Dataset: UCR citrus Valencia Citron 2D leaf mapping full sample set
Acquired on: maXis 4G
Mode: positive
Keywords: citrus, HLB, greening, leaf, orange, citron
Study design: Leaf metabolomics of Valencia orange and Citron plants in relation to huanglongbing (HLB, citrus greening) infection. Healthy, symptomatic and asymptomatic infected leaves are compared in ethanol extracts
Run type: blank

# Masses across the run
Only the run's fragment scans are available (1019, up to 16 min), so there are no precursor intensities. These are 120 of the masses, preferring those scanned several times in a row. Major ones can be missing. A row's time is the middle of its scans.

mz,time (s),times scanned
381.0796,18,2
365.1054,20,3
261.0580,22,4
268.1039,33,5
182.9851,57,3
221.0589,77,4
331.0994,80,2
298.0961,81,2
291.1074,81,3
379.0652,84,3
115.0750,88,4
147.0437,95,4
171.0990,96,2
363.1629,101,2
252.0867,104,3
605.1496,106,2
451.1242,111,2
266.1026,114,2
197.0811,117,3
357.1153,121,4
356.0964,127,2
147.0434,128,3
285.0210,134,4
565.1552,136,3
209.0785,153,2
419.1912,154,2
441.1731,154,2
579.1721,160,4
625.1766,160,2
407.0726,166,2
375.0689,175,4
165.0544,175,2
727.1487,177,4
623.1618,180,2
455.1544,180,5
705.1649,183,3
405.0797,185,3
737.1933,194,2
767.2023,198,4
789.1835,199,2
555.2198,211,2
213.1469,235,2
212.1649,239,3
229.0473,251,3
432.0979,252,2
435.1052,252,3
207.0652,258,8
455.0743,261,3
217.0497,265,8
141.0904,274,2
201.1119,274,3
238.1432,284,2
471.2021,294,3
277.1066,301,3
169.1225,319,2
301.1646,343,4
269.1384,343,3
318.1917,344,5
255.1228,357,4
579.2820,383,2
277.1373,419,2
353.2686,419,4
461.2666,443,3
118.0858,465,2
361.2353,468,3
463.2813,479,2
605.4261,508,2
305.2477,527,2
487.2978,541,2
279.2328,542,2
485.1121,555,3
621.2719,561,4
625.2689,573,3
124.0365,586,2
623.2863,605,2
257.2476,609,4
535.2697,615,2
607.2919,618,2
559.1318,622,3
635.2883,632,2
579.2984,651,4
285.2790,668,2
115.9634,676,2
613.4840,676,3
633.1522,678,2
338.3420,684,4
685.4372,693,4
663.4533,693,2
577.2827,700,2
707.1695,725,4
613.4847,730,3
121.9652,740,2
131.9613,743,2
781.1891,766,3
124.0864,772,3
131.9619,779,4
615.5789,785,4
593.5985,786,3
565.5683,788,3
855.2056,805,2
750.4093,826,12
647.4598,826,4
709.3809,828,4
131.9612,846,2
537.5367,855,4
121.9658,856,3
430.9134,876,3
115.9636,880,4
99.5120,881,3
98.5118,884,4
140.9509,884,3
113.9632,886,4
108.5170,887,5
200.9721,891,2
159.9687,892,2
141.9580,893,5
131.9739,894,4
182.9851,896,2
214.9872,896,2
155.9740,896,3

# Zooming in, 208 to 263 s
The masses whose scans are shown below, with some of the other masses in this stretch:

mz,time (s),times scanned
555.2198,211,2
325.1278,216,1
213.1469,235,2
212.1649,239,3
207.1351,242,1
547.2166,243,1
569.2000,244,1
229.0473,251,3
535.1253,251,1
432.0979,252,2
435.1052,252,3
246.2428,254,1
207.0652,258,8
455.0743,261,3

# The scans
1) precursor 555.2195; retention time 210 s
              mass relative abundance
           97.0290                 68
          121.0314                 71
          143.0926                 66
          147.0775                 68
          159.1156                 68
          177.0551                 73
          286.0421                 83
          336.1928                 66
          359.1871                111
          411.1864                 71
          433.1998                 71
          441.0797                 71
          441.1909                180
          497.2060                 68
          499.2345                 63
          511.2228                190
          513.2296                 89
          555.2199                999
Ion formula probably C28H36NaO10+. This scan alone may not settle the call. (p = 0.78).
Peak formulas, by exact mass:
555.2199 C28H36NaO10+ precursor
441.1909 C25H29O7+
441.0797 C20H18NaO10+
177.0551 C10H9O3+
159.1156 C12H15+
147.0775 C8H12NaO+
97.0290 C5H5O2+

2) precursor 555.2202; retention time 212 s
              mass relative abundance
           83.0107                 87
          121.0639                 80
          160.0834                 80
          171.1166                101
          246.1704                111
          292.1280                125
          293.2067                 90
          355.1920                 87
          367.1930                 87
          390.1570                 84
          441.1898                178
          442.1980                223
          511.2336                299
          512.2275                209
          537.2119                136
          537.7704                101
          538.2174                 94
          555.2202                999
Ion formula probably C28H36NaO10+. (p = 0.55).
Peak formulas, by exact mass:
555.2202 C28H36NaO10+ precursor
537.2119 C28H34NaO9+ (loss of H2O)
367.1930 C16H31O9+
355.1920 C22H27O4+
293.2067 C16H30NaO3+
171.1166 C13H15+
121.0639 C8H9O+
83.0107 C2H4NaO2+

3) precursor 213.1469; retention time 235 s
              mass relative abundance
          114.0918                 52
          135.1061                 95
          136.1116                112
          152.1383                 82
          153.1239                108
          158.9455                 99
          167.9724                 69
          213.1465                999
Ion formula probably C12H21O3+. This scan alone may not settle the call.

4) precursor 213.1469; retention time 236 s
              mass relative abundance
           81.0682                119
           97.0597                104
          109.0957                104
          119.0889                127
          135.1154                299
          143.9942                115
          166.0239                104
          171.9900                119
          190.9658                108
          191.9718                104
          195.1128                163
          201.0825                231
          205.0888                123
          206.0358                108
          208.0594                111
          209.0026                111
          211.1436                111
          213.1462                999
Ion formula probably C12H21O3+. This scan alone may not settle the call.

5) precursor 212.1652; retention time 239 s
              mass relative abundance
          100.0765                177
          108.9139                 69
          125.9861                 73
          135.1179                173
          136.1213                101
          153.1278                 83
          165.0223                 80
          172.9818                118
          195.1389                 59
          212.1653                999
Ion formula probably C12H22NO2+.

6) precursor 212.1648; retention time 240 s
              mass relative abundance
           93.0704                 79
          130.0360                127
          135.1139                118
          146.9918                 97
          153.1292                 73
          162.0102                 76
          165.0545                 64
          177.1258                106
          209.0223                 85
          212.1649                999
The ion is C12H22NO2+.

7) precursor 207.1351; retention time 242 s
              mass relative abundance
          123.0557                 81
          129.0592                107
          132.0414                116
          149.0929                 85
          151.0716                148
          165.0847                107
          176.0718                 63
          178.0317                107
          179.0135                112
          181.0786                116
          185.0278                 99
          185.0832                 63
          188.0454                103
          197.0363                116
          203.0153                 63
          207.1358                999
Ion formula probably C11H20NaO2+. This ion alone may not settle the call.

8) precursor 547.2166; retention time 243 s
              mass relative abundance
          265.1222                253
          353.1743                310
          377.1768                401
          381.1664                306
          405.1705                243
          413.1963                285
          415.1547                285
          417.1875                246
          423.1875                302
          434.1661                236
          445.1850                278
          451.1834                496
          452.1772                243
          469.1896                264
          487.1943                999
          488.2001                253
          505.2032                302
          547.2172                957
Ion formula probably C28H35O11+. This scan alone may not settle the call. (p = 0.81).
Peak formulas, by exact mass:
547.2172 C28H35O11+ precursor
505.2032 C26H33O10+ (loss of C2H2O)
487.1943 C26H31O9+ (loss of C2H4O2)
445.1850 C24H29O8+
417.1875 C23H29O7+
415.1547 C26H23O5+
413.1963 C24H29O6+
405.1705 C25H25O5+
381.1664 C23H25O5+
353.1743 C22H25O4+
265.1222 C18H17O2+

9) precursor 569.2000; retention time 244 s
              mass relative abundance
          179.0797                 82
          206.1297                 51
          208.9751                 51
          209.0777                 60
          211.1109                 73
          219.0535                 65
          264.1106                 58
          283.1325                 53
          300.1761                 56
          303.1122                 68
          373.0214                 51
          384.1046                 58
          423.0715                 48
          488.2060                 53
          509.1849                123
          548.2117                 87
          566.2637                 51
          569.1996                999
Ion formula probably C28H34NaO11+. This ion alone may not settle the call.

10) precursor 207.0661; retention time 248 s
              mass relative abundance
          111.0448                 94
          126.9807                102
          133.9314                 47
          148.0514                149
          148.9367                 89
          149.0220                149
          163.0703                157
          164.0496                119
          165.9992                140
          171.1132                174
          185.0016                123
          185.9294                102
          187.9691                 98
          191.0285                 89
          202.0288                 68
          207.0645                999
The ion is C11H11O4+. This scan alone may not settle the call.

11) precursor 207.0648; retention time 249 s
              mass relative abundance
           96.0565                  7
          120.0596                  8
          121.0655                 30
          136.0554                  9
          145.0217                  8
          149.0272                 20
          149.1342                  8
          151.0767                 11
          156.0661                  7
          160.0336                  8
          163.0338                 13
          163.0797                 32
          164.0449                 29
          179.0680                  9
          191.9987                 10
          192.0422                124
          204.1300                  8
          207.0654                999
Likely formula C11H10O4 ([M+H]+, ion C11H11O4+). (p = 0.90).
Peak formulas, by exact mass:
207.0654 C11H11O4+ precursor
121.0655 C8H9O+ (loss of C3H2O3)
Structure candidates for C11H10O4 [M+H]+, most likely first:
Citropten, COc1cc(OC)c2ccc(=O)oc2c1 0.34
4,8-dimethoxychromen-2-one, COc1cc(=O)oc2c(OC)cccc12 0.04
2,3-dimethoxychromen-7-one, COc1cc2ccc(=O)cc-2oc1OC 0.03
other 0.59

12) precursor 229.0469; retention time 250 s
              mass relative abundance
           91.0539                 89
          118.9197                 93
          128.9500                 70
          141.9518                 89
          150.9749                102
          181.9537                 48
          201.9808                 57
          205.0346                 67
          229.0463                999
The ion is C11H10NaO4+. This ion alone may not settle the call.

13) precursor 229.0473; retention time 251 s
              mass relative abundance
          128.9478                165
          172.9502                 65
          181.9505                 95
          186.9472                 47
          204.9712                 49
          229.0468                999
Ion formula probably C11H10NaO4+. This ion alone may not settle the call.

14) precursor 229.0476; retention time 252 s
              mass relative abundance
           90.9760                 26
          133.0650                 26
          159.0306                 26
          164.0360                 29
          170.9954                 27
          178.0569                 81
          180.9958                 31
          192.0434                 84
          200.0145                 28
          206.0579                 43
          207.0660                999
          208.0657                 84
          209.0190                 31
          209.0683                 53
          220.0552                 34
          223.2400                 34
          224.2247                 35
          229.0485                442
The ion is C11H10NaO4+. This ion alone may not settle the call. Much of the strong signal is not assigned to this ion.

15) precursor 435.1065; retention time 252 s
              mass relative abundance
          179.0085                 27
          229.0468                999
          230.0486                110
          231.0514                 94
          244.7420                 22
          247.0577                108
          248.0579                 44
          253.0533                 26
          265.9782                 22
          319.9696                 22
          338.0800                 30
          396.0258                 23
The ion is C22H20NaO8+. (p = 0.99).
Peak formulas, by exact mass:
229.0468 C11H10NaO4+

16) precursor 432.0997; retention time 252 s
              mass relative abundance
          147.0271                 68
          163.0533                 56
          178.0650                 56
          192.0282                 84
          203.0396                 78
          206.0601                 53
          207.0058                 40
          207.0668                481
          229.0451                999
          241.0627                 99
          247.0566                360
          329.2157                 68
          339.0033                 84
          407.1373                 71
No confident formula. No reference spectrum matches.

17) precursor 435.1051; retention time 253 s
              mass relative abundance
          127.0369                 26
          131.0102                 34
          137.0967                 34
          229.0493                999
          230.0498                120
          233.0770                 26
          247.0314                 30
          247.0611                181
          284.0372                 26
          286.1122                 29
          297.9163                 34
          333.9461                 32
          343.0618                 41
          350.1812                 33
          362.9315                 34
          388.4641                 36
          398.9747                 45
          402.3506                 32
Ion formula probably C22H20NaO8+. (p = 0.69).
Peak formulas, by exact mass:
343.0618 C21H11O5+
247.0611 C13H11O5+
229.0493 C13H9O4+

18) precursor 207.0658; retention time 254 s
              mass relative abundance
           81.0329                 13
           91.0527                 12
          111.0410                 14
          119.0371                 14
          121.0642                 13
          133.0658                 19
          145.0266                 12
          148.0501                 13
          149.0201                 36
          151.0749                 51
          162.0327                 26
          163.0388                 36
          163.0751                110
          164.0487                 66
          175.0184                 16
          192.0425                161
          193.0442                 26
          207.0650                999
Likely Citropten, COc1cc(OC)c2ccc(=O)oc2c1 (C11H10O4, [M+H]+). (p = 0.78).
Peak formulas, by exact mass:
207.0650 C11H11O4+ precursor
163.0751 C10H11O2+ (loss of CO2)
163.0388 C9H7O3+ (loss of C2H4O)
151.0749 C9H11O2+ (loss of C2O2)
121.0642 C8H9O+ (loss of C3H2O3)
91.0527 C7H7+
81.0329 C5H5O+
Structure candidates for C11H10O4 [M+H]+, most likely first:
Citropten, COc1cc(OC)c2ccc(=O)oc2c1 0.78
other 0.22

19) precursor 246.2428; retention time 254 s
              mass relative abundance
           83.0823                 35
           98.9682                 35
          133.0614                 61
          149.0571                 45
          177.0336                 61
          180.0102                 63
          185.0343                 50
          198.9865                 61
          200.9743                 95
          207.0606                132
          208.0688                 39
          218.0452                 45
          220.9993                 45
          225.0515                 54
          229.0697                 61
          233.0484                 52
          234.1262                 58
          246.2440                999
Ion formula probably C14H32NO2+. This scan alone may not settle the call.

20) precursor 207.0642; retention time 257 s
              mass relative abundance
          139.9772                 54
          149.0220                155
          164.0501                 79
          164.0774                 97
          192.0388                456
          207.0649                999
Likely formula C11H10O4 ([M+H]+, ion C11H11O4+).

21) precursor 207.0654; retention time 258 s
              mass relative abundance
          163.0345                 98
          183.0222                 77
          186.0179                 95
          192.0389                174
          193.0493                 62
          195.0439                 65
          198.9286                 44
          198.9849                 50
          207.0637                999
The ion is C11H11O4+. This scan alone may not settle the call.

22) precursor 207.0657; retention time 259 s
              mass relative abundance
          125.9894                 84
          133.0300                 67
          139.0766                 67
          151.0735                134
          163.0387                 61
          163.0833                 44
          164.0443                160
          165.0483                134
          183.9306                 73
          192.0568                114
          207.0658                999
The ion is C11H11O4+. This scan alone may not settle the call.

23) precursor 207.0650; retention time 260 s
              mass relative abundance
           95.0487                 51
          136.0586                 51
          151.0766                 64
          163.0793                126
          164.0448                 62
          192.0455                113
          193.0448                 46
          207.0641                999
The ion is C11H11O4+. This scan alone may not settle the call.

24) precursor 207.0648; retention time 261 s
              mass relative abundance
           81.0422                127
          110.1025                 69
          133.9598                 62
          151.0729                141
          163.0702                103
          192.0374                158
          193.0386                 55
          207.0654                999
Likely formula C11H10O4 ([M+H]+, ion C11H11O4+).

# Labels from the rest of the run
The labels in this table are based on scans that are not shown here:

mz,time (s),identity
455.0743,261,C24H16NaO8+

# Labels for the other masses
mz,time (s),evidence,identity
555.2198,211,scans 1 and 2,tentatively C28H36NaO10+
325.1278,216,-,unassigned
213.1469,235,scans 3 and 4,tentatively C12H21O3+
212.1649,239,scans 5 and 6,tentatively C12H22NO2+
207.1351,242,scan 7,tentatively C11H20NaO2+
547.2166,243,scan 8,tentatively C28H35O11+
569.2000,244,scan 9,tentatively C28H34NaO11+
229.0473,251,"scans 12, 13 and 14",probably C11H10NaO4+
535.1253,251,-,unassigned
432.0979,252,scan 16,unassigned
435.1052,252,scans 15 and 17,C22H20NaO8+
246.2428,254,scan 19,tentatively C14H32NO2+
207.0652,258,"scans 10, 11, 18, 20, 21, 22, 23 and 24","likely Citropten, C11H10O4 [M+H]+"